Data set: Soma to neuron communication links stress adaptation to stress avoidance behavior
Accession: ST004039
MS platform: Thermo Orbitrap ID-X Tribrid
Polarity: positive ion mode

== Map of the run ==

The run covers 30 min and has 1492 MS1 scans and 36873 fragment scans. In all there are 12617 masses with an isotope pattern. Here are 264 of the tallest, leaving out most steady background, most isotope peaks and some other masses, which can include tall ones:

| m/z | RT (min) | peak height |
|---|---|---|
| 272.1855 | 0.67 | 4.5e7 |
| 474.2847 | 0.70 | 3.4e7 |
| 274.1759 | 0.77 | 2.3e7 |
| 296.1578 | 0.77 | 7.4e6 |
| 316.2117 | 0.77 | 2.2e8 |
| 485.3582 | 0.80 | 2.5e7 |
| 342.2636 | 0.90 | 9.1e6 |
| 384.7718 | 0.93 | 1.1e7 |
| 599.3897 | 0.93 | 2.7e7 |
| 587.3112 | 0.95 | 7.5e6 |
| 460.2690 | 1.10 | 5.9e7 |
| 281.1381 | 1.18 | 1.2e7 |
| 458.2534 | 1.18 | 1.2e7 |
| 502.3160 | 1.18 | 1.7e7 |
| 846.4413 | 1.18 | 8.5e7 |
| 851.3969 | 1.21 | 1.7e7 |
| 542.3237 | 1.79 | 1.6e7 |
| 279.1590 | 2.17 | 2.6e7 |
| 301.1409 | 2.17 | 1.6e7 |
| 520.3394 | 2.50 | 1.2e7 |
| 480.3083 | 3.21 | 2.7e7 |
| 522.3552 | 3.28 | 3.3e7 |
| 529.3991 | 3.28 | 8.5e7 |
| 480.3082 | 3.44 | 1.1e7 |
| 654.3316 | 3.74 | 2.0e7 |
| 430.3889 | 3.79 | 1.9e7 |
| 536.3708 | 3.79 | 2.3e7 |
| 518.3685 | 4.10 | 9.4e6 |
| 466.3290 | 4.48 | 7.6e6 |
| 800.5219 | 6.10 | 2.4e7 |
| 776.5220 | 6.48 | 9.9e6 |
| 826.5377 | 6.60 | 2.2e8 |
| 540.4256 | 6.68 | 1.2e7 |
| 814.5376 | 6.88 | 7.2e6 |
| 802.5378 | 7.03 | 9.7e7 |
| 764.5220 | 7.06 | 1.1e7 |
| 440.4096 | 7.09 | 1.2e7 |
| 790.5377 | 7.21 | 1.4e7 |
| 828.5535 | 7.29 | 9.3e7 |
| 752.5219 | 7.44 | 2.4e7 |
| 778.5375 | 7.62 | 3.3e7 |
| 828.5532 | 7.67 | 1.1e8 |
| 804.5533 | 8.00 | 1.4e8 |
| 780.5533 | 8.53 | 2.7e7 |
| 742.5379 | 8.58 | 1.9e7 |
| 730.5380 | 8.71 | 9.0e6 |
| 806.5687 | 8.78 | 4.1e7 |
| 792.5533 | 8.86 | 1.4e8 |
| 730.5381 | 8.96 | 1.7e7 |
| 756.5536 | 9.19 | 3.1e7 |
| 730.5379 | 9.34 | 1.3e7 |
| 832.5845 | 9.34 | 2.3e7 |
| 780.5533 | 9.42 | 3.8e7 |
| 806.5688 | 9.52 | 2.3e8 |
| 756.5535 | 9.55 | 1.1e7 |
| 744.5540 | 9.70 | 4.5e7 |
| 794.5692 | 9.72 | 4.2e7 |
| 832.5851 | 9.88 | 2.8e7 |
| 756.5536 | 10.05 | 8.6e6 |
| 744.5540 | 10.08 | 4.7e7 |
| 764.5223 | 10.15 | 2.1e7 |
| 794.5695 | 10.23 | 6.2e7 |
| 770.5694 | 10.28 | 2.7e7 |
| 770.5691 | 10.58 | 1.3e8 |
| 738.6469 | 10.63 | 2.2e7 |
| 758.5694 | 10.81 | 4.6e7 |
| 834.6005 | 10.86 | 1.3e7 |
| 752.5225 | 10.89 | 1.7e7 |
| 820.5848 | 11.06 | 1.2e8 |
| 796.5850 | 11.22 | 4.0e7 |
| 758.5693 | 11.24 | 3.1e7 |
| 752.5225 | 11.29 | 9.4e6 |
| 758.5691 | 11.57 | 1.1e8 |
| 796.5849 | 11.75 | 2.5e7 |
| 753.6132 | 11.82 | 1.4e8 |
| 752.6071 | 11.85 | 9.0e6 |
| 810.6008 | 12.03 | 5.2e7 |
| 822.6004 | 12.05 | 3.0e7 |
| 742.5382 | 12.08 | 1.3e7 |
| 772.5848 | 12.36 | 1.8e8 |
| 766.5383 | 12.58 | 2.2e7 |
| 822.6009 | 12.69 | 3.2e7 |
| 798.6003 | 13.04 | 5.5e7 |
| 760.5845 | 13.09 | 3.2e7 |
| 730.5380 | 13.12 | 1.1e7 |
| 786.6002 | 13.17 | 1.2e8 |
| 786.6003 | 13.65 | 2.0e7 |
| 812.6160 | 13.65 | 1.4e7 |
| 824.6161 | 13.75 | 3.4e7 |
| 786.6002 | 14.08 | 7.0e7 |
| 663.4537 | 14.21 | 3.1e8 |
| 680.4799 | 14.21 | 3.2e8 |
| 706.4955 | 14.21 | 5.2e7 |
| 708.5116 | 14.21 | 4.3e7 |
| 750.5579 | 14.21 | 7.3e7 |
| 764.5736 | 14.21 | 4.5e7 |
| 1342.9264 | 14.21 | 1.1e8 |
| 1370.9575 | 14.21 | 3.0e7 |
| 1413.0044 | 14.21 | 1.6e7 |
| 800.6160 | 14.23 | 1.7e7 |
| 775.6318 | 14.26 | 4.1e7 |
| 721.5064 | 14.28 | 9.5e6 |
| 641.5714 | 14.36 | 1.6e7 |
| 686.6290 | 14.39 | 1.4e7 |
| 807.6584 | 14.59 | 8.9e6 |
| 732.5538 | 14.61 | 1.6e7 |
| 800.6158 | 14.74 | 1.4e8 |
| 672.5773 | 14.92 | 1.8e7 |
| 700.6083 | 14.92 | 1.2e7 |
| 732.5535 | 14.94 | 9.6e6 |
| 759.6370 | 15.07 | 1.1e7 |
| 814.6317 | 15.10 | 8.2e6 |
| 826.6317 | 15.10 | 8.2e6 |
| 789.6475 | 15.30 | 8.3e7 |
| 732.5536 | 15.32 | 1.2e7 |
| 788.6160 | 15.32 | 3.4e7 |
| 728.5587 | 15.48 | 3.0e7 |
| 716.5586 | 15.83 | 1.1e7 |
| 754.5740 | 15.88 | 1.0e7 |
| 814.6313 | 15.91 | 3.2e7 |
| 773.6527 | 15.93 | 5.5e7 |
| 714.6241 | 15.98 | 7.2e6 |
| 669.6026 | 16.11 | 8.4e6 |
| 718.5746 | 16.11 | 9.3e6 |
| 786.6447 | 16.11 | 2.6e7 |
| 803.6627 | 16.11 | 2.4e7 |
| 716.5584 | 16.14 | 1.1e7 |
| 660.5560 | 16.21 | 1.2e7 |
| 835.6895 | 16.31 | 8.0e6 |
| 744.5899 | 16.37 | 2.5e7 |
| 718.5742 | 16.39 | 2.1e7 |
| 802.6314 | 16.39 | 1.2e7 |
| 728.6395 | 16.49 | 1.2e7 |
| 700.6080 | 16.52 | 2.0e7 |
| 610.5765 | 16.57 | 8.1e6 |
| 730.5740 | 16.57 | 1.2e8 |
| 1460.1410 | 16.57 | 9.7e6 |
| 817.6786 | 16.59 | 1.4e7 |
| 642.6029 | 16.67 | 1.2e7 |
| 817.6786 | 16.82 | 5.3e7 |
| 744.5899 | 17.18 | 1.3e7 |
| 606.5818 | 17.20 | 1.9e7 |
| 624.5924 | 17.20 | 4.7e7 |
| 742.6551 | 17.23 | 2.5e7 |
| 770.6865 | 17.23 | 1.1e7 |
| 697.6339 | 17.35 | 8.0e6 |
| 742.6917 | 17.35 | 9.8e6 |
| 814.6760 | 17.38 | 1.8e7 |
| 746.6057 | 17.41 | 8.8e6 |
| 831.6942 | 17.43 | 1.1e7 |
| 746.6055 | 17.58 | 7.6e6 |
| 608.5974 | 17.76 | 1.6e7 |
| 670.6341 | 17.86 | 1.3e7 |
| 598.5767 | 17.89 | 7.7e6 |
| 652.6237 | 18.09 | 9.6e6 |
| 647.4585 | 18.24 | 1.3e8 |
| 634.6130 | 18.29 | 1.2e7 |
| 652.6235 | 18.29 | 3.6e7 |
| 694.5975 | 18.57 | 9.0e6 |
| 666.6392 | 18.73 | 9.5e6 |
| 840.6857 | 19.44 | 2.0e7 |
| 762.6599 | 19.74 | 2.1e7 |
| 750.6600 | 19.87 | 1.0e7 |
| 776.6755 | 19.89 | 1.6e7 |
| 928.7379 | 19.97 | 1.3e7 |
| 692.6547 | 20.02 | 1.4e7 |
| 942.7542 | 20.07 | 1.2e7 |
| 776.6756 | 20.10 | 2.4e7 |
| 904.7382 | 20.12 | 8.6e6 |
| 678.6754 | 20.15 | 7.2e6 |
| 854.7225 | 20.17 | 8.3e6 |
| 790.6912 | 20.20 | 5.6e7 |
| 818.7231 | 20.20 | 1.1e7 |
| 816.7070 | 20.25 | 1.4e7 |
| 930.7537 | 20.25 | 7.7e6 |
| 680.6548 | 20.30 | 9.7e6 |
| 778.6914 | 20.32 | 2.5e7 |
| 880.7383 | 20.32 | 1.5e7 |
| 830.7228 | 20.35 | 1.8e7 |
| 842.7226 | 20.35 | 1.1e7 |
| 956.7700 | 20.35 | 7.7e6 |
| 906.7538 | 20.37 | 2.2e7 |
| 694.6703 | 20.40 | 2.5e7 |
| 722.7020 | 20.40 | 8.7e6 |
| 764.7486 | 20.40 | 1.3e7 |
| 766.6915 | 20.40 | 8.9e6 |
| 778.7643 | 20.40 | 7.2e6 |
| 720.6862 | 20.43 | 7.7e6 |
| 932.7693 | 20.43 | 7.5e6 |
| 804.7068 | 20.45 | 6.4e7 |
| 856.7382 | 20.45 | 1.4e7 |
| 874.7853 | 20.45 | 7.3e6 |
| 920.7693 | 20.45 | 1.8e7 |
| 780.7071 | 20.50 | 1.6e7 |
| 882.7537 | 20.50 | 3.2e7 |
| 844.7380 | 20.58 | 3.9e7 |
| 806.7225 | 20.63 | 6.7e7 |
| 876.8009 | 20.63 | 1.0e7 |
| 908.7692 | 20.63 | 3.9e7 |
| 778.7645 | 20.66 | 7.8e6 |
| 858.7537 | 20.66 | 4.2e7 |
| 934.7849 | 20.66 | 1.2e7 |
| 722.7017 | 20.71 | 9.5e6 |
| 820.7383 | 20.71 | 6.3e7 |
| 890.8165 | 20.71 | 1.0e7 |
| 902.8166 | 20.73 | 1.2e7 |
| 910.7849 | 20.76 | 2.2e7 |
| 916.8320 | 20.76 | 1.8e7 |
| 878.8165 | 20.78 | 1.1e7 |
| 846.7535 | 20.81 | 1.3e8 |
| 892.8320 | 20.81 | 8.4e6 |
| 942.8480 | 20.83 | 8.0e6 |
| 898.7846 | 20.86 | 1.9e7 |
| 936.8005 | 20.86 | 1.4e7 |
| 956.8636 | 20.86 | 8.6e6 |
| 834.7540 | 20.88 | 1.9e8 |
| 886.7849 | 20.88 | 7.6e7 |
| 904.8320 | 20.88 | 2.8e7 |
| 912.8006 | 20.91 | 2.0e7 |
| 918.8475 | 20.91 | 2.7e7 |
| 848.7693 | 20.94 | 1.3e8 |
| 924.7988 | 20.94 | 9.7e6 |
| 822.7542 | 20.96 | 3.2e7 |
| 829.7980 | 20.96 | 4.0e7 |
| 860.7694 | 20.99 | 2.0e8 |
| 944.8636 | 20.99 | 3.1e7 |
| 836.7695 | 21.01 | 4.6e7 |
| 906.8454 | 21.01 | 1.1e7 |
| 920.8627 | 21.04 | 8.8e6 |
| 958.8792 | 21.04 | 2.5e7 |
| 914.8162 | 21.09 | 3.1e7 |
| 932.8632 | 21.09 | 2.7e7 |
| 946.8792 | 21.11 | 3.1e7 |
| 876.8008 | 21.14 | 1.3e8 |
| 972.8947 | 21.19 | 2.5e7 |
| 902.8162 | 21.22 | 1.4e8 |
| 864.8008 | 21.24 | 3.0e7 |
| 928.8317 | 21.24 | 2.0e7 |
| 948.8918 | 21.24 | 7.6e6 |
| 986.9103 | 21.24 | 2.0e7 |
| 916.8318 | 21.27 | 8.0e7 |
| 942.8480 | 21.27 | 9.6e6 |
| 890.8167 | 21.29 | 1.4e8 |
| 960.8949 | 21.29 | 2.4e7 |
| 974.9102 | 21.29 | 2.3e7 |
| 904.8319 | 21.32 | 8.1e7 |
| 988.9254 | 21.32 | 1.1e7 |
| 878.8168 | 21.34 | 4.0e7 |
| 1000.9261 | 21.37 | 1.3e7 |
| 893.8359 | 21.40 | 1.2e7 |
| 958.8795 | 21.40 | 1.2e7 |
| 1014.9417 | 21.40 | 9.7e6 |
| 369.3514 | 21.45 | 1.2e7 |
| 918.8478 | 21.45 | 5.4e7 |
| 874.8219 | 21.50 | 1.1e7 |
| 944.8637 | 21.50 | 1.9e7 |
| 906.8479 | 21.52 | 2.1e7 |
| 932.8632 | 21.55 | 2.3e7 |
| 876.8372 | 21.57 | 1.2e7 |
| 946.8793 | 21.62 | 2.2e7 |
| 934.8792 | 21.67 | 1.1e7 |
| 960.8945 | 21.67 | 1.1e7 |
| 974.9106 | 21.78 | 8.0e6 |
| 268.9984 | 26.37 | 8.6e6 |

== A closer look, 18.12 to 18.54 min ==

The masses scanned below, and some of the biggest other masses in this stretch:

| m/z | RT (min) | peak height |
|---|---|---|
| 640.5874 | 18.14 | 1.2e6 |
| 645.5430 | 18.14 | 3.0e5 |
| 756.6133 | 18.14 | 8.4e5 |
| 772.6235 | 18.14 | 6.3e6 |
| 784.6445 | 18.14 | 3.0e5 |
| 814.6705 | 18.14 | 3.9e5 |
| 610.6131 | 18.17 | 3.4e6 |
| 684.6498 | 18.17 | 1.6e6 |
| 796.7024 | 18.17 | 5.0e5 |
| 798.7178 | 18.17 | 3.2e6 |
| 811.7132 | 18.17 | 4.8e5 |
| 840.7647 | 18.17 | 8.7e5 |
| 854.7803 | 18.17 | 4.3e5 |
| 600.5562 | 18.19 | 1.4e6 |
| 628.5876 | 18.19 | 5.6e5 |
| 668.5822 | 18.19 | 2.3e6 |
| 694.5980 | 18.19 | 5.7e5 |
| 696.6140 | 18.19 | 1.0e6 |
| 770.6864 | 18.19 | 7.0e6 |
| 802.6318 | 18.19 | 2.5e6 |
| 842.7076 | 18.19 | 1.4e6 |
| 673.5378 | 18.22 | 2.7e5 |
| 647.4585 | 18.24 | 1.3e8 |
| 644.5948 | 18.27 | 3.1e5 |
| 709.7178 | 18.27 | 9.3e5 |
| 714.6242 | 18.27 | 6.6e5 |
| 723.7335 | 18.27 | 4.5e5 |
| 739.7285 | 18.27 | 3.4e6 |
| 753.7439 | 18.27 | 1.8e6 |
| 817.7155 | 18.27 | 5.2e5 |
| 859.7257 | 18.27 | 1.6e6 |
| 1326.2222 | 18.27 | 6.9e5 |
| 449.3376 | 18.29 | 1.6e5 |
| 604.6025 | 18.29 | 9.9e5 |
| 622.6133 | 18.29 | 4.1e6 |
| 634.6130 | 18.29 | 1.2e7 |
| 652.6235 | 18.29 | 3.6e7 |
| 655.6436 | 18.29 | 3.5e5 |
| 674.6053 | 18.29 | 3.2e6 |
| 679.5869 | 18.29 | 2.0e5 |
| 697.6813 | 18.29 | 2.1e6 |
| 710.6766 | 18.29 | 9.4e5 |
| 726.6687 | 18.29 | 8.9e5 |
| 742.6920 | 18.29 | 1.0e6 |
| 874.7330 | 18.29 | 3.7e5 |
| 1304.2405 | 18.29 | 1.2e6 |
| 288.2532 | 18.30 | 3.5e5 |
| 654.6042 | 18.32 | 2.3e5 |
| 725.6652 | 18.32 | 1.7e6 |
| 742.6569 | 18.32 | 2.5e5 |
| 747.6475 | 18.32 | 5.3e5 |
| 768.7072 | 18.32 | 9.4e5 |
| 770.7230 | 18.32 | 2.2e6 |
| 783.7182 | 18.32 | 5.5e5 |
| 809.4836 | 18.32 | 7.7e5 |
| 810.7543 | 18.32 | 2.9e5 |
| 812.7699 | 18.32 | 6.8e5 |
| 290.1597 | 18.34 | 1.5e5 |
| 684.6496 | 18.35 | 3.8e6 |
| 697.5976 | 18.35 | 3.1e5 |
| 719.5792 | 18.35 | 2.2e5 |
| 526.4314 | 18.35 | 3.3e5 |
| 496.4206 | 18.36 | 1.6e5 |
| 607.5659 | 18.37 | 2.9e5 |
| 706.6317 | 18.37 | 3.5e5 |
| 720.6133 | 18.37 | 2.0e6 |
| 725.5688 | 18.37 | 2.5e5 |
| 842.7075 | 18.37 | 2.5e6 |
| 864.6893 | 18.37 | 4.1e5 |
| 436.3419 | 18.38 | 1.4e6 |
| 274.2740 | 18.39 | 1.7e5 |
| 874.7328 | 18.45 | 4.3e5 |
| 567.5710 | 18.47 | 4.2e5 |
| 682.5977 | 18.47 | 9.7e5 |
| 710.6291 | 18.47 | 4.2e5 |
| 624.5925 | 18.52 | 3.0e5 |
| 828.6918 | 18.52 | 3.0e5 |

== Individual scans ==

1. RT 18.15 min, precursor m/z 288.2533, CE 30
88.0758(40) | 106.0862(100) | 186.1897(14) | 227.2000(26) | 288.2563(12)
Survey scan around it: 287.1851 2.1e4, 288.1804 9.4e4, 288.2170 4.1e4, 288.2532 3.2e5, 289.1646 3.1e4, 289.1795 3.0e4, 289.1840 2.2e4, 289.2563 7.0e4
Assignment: [M+H]+ of C16H33NO3: Lauryl diethanolamide, CCCCCCCCCCCC(=O)N(CCO)CCO, or an isomer much like it. Estimated probability 0.99.
Chance of each structure for C16H33NO3 [M+H]+:
- Lauryl diethanolamide, CCCCCCCCCCCC(=O)N(CCO)CCO, p=0.16
- none of these, p=0.84
Peaks:
- 88.0758 = C4H10NO+
- 106.0862 = C4H12NO2+ (C12H22O lost)
- 227.2000 = C14H27O2+ (C2H7NO lost)
- 288.2563 = precursor

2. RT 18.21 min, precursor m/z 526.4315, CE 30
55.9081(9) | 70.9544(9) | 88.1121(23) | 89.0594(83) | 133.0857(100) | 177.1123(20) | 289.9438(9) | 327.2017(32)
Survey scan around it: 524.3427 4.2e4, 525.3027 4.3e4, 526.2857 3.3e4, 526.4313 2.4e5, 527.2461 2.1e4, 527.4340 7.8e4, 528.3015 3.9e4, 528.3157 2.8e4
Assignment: Ion formula C27H60NO8+; adduct and structure open. Estimated probability 0.99.
Peaks:
- 327.2017 = C14H31O8+ (C13H29N lost)

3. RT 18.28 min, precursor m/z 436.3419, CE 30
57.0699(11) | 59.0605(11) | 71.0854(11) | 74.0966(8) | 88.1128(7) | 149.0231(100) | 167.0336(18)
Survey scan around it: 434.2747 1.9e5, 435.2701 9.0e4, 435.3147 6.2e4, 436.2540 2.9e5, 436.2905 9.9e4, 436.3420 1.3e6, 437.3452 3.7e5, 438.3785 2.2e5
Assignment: Ion C26H46NO4+, likely [M+NH4]+ of C26H42O4; structure open. Estimated probability 0.96.
Peaks:
- 57.0699 = C4H9+
- 71.0854 = C5H11+
- 149.0231 = C8H5O3+
- 167.0336 = C8H7O4+

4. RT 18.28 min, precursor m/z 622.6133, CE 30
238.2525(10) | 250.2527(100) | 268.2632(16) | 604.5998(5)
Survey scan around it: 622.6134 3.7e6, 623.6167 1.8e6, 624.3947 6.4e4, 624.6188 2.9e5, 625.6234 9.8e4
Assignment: Ion formula C40H80NO3+; adduct and structure open. Estimated probability 1.00.
Peaks:
- 238.2525 = C16H32N+
- 250.2527 = C17H32N+
- 268.2632 = C17H34NO+

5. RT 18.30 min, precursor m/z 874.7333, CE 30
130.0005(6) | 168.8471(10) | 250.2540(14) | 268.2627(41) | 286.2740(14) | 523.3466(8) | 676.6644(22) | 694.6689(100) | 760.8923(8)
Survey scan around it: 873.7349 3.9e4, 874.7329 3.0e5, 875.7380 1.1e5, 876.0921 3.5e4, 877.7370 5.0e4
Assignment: Ion C50H100NO10+, likely [M+H]+ of C50H99NO10; structure open. Estimated probability 0.95.
Peaks:
- 268.2627 = C17H34NO+
- 286.2740 = C17H36NO2+
- 523.3466 = C26H51O10+
- 694.6689 = C44H88NO4+ (C6H12O6 lost)

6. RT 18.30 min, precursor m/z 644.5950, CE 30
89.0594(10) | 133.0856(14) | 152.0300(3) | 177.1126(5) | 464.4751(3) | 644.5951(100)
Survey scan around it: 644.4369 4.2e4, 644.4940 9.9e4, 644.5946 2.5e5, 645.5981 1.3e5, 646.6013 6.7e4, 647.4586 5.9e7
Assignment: Tentatively the lipid Cer 40:1;O2 (C40H79NO3, [M+Na]+). A better scan would help confirm this. Estimated probability 0.66.

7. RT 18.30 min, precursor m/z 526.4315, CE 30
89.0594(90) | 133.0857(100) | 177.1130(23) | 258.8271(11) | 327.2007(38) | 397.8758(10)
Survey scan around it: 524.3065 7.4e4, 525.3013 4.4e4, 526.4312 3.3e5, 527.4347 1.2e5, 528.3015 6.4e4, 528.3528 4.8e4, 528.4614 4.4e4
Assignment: Ion C27H60NO8+, likely [M+NH4]+ of C27H56O8; structure open. Estimated probability 0.98.
Chance of each structure for C27H56O8 [M+NH4]+:
- CCCCCCCCCCCCCOCCOCCOCCOCCOCCOCCOCCO, p=0.19
- CCCCCCCCCCCC(C)OCCOCCOCCOCCOCCOCCOCCO (in silico), p=0.10
- none of these, p=0.71
Peaks:
- 327.2007 = C14H31O8+ (C13H29N lost)

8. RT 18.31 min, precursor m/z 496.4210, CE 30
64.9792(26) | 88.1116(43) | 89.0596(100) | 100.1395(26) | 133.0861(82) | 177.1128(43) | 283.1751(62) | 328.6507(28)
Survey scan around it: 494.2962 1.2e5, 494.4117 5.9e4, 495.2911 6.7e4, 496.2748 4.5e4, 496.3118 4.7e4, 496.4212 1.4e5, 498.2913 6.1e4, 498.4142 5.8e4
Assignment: Ion formula C26H58NO7+; adduct and structure open. Estimated probability 0.92.
Peaks:
- 283.1751 = C12H27O7+

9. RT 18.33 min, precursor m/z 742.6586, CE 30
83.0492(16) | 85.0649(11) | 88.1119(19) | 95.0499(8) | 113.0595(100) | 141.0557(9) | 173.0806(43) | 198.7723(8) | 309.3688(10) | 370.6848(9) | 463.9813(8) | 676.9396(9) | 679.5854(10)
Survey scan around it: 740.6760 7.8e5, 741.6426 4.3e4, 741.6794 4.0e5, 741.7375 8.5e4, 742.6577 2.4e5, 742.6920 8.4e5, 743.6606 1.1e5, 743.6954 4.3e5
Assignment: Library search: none. No formula scored well. Small ions: 173.0806 C8H13O4+, 113.0595 C6H9O2+, 88.1119 C5H14N+, 85.0649 C5H9O+, 83.0492 C5H7O+. The spectrum may be mixed.

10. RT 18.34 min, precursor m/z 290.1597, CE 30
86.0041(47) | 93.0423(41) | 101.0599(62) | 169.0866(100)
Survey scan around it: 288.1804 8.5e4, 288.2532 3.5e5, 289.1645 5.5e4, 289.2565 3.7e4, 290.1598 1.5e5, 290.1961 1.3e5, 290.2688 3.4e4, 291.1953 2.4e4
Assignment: Ion formula C13H24NO6+; adduct and structure open. A better scan would help confirm this. Estimated probability 0.96. The spectrum may be mixed.
Peaks:
- 101.0599 = C5H9O2+ (C8H15NO4 lost)
- 169.0866 = C9H13O3+ (C4H11NO3 lost)

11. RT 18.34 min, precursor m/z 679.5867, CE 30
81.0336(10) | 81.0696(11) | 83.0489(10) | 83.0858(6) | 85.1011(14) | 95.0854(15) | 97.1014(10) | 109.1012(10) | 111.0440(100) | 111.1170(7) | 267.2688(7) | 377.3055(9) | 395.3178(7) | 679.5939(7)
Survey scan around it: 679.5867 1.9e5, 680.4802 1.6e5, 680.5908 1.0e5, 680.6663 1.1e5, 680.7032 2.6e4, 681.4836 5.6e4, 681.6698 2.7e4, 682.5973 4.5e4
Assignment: Ion formula probably C42H79O6+. Estimated probability 0.88.
Chance of each structure:
- CCCCCCCCCCCCCCCCCC(=O)OC1COC2C(OC(=O)CCCCCCCCCCCCCCCCC)COC12 as [M+H]+, p=0.18
- CCCCCCCCCCCCCCCCCC(=O)OCC1OCC(O)C(OC(=O)CCCCCCCCCCCCCCCCC)C1O as [M+H-H2O]+, p=0.07
- CCCCCCCCCCCCCCCCCC(=O)OC(CO)C1OCC(O)C1OC(=O)CCCCCCCCCCCCCCCCC as [M+H-H2O]+, p=0.05
- CC(C)CCCCCCCCCCCCCCC(=O)OC(CO)C1OCC(O)C1OC(=O)CCCCCCCCCCCCCCC(C)C as [M+H-H2O]+, p=0.04
- none of these, p=0.66
Peaks:
- 81.0336 = C5H5O+
- 81.0696 = C6H9+
- 83.0489 = C5H7O+
- 83.0858 = C6H11+
- 85.1011 = C6H13+
- 95.0854 = C7H11+
- 97.1014 = C7H13+
- 109.1012 = C8H13+
- 111.0440 = C6H7O2+
- 111.1170 = C8H15+
- 679.5939 = precursor

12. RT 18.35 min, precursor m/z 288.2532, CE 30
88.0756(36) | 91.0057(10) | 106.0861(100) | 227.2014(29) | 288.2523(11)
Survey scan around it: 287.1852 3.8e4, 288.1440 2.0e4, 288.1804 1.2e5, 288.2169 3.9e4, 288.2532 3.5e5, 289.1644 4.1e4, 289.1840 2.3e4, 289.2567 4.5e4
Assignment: [M+H]+ of C16H33NO3: Lauryl diethanolamide, CCCCCCCCCCCC(=O)N(CCO)CCO, or an isomer much like it. Estimated probability 0.99. Class: Fatty Acyls.
Chance of each structure for C16H33NO3 [M+H]+:
- Lauryl diethanolamide, CCCCCCCCCCCC(=O)N(CCO)CCO, p=0.16
- none of these, p=0.84
Peaks:
- 88.0756 = C4H10NO+
- 106.0861 = C4H12NO2+ (C12H22O lost)
- 288.2523 = precursor

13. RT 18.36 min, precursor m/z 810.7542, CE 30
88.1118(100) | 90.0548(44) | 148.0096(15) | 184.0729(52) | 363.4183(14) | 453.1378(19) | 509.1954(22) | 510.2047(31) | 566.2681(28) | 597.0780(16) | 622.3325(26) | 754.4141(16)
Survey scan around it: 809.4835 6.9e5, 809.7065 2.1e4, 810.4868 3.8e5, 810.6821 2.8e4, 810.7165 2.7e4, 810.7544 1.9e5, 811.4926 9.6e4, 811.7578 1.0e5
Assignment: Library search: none. No formula scored well. Small ions: 90.0548 C3H8NO2+, 88.1118 C5H14N+. The spectrum may be mixed.

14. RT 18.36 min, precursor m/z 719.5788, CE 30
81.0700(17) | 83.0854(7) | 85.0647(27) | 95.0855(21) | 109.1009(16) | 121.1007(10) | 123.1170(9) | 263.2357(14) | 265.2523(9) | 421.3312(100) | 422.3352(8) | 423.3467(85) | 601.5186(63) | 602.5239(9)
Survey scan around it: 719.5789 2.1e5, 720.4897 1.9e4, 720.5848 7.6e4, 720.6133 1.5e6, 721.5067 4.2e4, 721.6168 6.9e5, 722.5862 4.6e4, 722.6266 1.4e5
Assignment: Ion C42H80NaO7+, likely [M+Na]+ of C42H80O7; structure open. This ion alone may not settle the call. Estimated probability 0.92.
Peaks:
- 81.0700 = C6H9+
- 83.0854 = C6H11+
- 85.0647 = C5H9O+
- 95.0855 = C7H11+
- 109.1009 = C8H13+
- 121.1007 = C9H13+
- 123.1170 = C9H15+
- 263.2357 = C18H31O+
- 265.2523 = C18H33O+
- 421.3312 = C26H45O4+
- 423.3467 = C26H47O4+
- 601.5186 = C39H69O4+

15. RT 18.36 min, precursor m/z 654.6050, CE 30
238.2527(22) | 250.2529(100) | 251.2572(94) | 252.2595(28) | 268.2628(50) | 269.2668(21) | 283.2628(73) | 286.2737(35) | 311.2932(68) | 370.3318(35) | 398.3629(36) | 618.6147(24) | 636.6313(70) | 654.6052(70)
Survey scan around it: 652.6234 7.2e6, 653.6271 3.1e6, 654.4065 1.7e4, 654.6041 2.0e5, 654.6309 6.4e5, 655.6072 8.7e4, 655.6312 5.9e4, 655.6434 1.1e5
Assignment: Ion formula probably C40H80NO5+. A better scan would help confirm this. Estimated probability 0.85. The spectrum may be mixed.
Peaks:
- 238.2527 = C16H32N+
- 250.2529 = C17H32N+
- 268.2628 = C17H34NO+
- 283.2628 = C18H35O2+
- 286.2737 = C17H36NO2+
- 311.2932 = C20H39O2+
- 370.3318 = C22H44NO3+
- 398.3629 = C24H48NO3+
- 654.6052 = precursor

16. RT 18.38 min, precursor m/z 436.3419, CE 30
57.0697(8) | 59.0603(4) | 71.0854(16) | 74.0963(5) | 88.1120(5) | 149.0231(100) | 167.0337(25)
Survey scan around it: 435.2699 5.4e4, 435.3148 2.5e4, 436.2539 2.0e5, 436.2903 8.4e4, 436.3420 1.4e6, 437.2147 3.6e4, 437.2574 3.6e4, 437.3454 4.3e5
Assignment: Ion C26H46NO4+, likely [M+NH4]+ of C26H42O4; structure open. Estimated probability 0.97.
Peaks:
- 57.0697 = C4H9+
- 71.0854 = C5H11+
- 149.0231 = C8H5O3+
- 167.0337 = C8H7O4+

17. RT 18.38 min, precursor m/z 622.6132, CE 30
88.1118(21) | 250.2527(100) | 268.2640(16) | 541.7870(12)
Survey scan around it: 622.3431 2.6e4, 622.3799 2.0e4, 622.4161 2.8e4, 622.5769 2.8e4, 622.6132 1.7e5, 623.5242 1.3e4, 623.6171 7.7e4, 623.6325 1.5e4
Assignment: Elutes with scan 6, and the two masses fit one molecule, C40H79NO3, as [M+Na]+ there and [M+H]+ here. So this ion is probably C40H80NO3+.
Peaks:
- 88.1118 = C5H14N+
- 250.2527 = C17H32N+

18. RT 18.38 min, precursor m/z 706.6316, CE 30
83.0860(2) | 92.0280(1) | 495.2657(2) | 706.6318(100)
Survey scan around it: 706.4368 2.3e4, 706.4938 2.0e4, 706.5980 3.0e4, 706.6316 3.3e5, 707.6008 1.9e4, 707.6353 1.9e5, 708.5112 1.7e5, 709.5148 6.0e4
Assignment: Ion formula C42H85NNaO5+; adduct and structure open. This ion alone may not settle the call.

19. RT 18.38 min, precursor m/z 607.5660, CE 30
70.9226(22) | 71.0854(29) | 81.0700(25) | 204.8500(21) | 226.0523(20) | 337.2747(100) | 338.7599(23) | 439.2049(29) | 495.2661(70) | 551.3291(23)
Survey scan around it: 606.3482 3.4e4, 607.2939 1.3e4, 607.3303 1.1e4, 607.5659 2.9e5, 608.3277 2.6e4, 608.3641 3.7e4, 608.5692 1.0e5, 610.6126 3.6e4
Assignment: Ion formula probably C39H75O4+. Some main peaks are unassigned, so the spectrum may be mixed.

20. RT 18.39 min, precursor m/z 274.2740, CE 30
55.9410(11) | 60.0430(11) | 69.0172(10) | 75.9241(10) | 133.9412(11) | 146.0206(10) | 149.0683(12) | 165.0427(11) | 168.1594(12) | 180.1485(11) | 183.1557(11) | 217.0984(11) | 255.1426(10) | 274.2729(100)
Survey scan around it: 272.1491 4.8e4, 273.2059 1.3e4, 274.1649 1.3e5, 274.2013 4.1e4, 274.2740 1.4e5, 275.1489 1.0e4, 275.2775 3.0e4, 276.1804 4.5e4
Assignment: Ion formula probably C16H36NO2+. Some main peaks are unassigned, so the spectrum may be mixed. The spectrum may be mixed.

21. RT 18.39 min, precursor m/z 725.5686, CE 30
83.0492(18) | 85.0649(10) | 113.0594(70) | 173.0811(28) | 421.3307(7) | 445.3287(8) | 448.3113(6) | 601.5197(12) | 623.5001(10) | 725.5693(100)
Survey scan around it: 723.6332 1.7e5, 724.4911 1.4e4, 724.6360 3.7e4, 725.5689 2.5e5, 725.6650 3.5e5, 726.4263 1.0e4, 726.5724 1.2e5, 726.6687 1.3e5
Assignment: Ion formula probably C44H78NaO6+.
Peaks:
- 83.0492 = C5H7O+
- 85.0649 = C5H9O+
- 113.0594 = C6H9O2+
- 173.0811 = C8H13O4+
- 421.3307 = C26H45O4+
- 445.3287 = C26H46NaO4+
- 601.5197 = C39H69O4+ (C5H9NaO2 lost)
- 623.5001 = C39H68NaO4+ (C5H10O2 lost)
- 725.5693 = precursor

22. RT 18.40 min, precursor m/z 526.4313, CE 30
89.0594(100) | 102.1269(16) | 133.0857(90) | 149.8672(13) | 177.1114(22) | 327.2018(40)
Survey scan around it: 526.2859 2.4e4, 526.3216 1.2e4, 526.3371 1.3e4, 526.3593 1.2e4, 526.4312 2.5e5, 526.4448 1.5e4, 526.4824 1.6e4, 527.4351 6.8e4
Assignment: Ion C27H60NO8+, likely [M+NH4]+ of C27H56O8; structure open. Estimated probability 0.97.
Chance of each structure for C27H56O8 [M+NH4]+:
- CCCCCCCCCCCCCOCCOCCOCCOCCOCCOCCOCCO, p=0.19
- CCCCCCCCCCCC(C)OCCOCCOCCOCCOCCOCCOCCO (in silico), p=0.10
- none of these, p=0.71

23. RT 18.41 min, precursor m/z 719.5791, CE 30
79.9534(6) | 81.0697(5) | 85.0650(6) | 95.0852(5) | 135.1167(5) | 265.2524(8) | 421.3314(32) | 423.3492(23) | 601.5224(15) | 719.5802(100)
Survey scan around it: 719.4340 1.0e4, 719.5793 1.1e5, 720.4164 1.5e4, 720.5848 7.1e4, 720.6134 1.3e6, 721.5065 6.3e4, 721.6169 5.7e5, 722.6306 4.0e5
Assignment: Ion C42H80NaO7+, likely [M+Na]+ of C42H80O7; structure open. This ion alone may not settle the call. Estimated probability 0.91.
Peaks:
- 81.0697 = C6H9+
- 85.0650 = C5H9O+
- 95.0852 = C7H11+
- 135.1167 = C10H15+
- 265.2524 = C18H33O+
- 421.3314 = C26H45O4+
- 719.5802 = precursor

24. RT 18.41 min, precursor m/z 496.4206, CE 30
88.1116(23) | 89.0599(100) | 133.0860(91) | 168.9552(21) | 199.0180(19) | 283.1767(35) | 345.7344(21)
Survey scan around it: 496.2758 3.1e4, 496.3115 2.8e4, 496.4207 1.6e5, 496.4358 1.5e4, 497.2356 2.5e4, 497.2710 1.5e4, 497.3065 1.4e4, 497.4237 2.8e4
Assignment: Ion formula C26H58NO7+; adduct and structure open. Estimated probability 0.92.

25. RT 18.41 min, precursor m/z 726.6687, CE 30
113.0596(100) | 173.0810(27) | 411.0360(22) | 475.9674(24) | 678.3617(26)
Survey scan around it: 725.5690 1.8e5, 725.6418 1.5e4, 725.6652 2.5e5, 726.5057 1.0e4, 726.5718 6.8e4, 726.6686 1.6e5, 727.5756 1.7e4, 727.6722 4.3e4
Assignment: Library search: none. No formula scored well. Small ions: 173.0810 C8H13O4+, 113.0596 C6H9O2+.

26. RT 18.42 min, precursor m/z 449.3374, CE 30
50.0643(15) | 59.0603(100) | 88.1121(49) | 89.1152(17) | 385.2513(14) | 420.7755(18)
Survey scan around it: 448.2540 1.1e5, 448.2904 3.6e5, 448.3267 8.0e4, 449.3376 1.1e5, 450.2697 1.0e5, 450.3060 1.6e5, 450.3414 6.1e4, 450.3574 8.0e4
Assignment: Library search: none. Ranked ion formulas (unconfirmed): C26H45N2O4+ 0.51. Under C26H45N2O4+: fragment formulas: 88.1121 C5H14N+, 59.0603 C2H7N2+. The spectrum may be mixed.

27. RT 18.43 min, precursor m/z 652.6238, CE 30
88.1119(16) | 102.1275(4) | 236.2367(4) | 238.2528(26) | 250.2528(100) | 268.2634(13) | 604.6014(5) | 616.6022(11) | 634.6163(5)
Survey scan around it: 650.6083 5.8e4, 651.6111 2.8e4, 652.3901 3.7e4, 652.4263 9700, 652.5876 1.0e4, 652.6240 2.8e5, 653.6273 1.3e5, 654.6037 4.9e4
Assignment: Ion C41H82NO4+, likely [M+H]+ of C41H81NO4; structure open. Estimated probability 0.97. Class: Sphingolipids.
Peaks:
- 88.1119 = C5H14N+
- 102.1275 = C6H16N+
- 236.2367 = C16H30N+
- 238.2528 = C16H32N+
- 250.2528 = C17H32N+
- 268.2634 = C17H34NO+
- 604.6014 = C40H78NO2+ (CH4O2 lost)
- 616.6022 = C41H78NO2+ (2 H2O lost)

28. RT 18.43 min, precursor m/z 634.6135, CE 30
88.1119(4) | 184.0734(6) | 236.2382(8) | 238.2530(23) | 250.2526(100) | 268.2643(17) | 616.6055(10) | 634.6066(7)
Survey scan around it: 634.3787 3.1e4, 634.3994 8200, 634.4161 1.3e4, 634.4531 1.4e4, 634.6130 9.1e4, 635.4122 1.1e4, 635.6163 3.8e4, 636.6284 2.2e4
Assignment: Elutes with scan 27, and together they fit one molecule, C41H81NO4, as [M+H]+ there and [M+H-H2O]+ here. So this ion is probably C41H80NO3+.
Peaks:
- 88.1119 = C5H14N+
- 238.2530 = C16H32N+
- 250.2526 = C17H32N+
- 634.6066 = precursor

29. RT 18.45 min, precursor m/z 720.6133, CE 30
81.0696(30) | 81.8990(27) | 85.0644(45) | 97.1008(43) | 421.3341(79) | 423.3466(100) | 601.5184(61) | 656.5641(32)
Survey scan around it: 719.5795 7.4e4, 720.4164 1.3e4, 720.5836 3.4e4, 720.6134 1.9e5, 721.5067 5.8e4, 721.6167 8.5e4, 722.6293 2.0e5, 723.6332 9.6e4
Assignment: Ion formula probably C44H82NO6+.
Peaks:
- 81.0696 = C6H9+
- 85.0644 = C5H9O+
- 97.1008 = C7H13+
- 423.3466 = C26H47O4+
- 601.5184 = C39H69O4+ (C5H13NO2 lost)

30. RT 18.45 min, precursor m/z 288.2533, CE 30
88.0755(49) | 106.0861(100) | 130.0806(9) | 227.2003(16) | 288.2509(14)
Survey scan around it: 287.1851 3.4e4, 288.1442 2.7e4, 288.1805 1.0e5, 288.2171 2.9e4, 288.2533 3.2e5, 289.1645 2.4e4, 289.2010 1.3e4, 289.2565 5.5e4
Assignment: [M+H]+ of C16H33NO3: Lauryl diethanolamide, CCCCCCCCCCCC(=O)N(CCO)CCO, or an isomer much like it. Estimated probability 0.99.
Chance of each structure for C16H33NO3 [M+H]+:
- Lauryl diethanolamide, CCCCCCCCCCCC(=O)N(CCO)CCO, p=0.16
- none of these, p=0.84
Peaks:
- 88.0755 = C4H10NO+
- 106.0861 = C4H12NO2+ (C12H22O lost)
- 227.2003 = C14H27O2+ (C2H7NO lost)
- 288.2509 = precursor

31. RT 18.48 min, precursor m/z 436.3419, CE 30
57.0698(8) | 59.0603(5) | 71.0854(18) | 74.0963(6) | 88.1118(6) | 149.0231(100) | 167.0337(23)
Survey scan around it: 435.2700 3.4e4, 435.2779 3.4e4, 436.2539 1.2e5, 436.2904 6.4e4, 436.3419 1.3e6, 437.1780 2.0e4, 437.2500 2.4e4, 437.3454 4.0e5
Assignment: Ion C26H46NO4+, likely [M+NH4]+ of C26H42O4; structure open. Estimated probability 0.97. Class: Benzene and substituted derivatives.
Peaks:
- 57.0698 = C4H9+
- 71.0854 = C5H11+
- 149.0231 = C8H5O3+
- 167.0337 = C8H7O4+

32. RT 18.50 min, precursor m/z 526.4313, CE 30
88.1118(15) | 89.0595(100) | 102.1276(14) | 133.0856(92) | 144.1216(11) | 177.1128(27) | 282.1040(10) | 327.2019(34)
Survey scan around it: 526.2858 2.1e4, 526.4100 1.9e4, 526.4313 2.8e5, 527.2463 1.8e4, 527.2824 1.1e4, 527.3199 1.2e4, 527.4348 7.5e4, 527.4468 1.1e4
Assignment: Ion C27H60NO8+, likely [M+NH4]+ of C27H56O8; structure open. Estimated probability 0.96.
Chance of each structure for C27H56O8 [M+NH4]+:
- CCCCCCCCCCCCCOCCOCCOCCOCCOCCOCCOCCO, p=0.19
- CCCCCCCCCCCC(C)OCCOCCOCCOCCOCCOCCOCCO (in silico), p=0.10
- none of these, p=0.71

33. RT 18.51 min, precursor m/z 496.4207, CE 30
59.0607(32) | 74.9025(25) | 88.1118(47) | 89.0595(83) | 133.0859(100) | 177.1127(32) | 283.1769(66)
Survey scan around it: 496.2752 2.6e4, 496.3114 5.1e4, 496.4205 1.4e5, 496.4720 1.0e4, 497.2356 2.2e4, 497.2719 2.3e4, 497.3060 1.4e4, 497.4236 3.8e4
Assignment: Ion formula C26H58NO7+; adduct and structure open. Estimated probability 0.92.

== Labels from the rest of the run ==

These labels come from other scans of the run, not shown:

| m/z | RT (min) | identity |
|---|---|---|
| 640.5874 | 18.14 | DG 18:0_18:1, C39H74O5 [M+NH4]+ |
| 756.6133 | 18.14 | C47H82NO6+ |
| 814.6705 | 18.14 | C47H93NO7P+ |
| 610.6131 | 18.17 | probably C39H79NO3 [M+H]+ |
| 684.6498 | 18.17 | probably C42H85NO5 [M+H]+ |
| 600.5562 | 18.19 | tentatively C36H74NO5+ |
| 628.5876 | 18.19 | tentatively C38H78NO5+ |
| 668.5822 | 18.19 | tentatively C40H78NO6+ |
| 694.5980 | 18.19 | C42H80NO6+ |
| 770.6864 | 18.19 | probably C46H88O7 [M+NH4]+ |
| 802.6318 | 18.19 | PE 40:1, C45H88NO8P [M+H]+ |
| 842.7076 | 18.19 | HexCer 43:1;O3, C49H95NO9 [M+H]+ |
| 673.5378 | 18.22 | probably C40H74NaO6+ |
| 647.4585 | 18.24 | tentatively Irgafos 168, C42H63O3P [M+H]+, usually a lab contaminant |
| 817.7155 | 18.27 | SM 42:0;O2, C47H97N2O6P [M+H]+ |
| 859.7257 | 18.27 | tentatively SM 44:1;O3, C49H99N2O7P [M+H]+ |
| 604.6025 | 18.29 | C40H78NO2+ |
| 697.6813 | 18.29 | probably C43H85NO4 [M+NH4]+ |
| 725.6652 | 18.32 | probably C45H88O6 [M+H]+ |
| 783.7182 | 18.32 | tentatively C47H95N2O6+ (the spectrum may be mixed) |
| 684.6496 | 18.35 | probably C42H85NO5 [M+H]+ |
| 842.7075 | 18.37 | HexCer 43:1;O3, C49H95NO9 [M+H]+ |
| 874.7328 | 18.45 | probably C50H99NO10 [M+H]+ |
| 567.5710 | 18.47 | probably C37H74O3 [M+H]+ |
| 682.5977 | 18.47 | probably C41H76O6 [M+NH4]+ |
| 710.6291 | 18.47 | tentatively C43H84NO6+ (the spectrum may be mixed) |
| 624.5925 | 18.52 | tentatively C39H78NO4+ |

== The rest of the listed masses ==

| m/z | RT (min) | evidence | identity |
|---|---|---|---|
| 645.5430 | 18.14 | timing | probably [M+Na]+ of the molecule that gives 640.5874 (DG 18:0_18:1) |
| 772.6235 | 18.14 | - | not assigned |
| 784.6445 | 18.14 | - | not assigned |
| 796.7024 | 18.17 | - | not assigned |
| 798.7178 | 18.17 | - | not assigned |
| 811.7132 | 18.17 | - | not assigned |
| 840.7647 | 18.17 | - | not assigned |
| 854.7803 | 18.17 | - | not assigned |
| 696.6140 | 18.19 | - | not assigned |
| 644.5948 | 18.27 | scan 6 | tentatively Cer 40:1;O2, C40H79NO3 [M+Na]+ |
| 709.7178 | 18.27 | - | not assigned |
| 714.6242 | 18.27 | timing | probably [M+NH4]+ of the molecule that gives 719.5792 (C42H80O7) |
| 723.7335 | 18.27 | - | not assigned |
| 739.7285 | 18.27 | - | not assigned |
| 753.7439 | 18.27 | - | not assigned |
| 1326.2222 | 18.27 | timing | probably [2M+Na]+ of the molecule that gives 652.6235 (C41H81NO4) |
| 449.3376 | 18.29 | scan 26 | not assigned |
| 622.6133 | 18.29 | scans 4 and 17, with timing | probably [M+H]+ of the molecule that gives 644.5948 (tentatively Cer 40:1;O2) |
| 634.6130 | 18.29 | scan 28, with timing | probably [M+H-H2O]+ of the molecule that gives 652.6235 (C41H81NO4) |
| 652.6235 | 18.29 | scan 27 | probably C41H81NO4 [M+H]+ |
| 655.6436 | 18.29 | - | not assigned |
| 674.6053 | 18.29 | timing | probably [M+Na]+ of the molecule that gives 652.6235 (C41H81NO4) |
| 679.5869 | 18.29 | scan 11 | tentatively C42H79O6+ |
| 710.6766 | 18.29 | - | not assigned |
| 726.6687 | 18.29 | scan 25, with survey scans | probably an isotope peak of 725.6652 |
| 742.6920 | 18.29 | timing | probably [M+NH4]+ of the molecule that gives 725.6652 (C45H88O6) |
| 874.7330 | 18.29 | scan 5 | probably C50H99NO10 [M+H]+ |
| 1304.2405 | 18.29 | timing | probably [2M+H]+ of the molecule that gives 652.6235 (C41H81NO4) |
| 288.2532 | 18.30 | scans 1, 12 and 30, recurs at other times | Lauryl diethanolamide or an isomer, C16H33NO3 [M+H]+, usually a lab contaminant (perhaps background, or a peak's tail) |
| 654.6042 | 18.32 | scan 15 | tentatively C40H80NO5+ (the spectrum may be mixed) |
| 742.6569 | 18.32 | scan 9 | not assigned |
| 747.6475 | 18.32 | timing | probably [M+Na]+ of the molecule that gives 725.6652 (C45H88O6) |
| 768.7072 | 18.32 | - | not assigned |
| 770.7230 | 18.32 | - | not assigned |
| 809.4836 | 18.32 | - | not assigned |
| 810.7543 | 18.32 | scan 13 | not assigned |
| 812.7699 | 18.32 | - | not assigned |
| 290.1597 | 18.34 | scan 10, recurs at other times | probably C13H24NO6+ (the spectrum may be mixed) (perhaps background, or a peak's tail) |
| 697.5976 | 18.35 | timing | probably [M+H]+ of the molecule that gives 719.5792 (C42H80O7) |
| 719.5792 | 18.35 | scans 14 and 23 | probably C42H80O7 [M+Na]+ |
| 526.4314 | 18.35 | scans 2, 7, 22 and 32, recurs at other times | probably C27H56O8 [M+NH4]+ (perhaps background, or a peak's tail) |
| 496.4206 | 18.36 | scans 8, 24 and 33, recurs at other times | C26H58NO7+ (perhaps background, or a peak's tail) |
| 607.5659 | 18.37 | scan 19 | tentatively C39H75O4+ (the spectrum may be mixed) |
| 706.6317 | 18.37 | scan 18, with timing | probably [M+Na]+ of the molecule that gives 684.6496 (C42H85NO5) |
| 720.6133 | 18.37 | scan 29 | tentatively C44H82NO6+ |
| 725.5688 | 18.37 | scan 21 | tentatively C44H78NaO6+ |
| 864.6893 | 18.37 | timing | probably [M+Na]+ of the molecule that gives 842.7075 (HexCer 43:1;O3) |
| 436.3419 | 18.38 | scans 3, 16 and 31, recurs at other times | probably C26H42O4 [M+NH4]+ (perhaps background, or a peak's tail) |
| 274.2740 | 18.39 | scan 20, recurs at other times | tentatively C16H36NO2+ (the spectrum may be mixed) (perhaps background, or a peak's tail) |
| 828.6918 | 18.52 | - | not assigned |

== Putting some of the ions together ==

- At 18.14 min, 2 masses probably come from one molecule, DG 18:0_18:1 (C39H74O5): 640.5874 [M+NH4]+ and 645.5430 [M+Na]+.
- At 18.27 min, 2 masses probably come from one molecule, tentatively Cer 40:1;O2 (C40H79NO3): 644.5948 [M+Na]+ and 622.6133 [M+H]+.
- At 18.29 min, 5 masses probably come from one molecule, C41H81NO4: 652.6235 [M+H]+, 674.6053 [M+Na]+, 634.6130 [M+H-H2O]+, 1304.2405 [2M+H]+ and 1326.2222 [2M+Na]+.
- At 18.32 min, 3 masses probably come from one molecule, C45H88O6: 725.6652 [M+H]+, 747.6475 [M+Na]+ and 742.6920 [M+NH4]+.
- At 18.35 min, 3 masses probably come from one molecule, C42H80O7: 719.5792 [M+Na]+, 697.5976 [M+H]+ and 714.6242 [M+NH4]+.
- At 18.35 min, 2 masses probably come from one molecule, C42H85NO5: 684.6496 [M+H]+ and 706.6317 [M+Na]+.
- At 18.37 min, 2 masses probably come from one molecule, HexCer 43:1;O3 (C49H95NO9): 842.7075 [M+H]+ and 864.6893 [M+Na]+.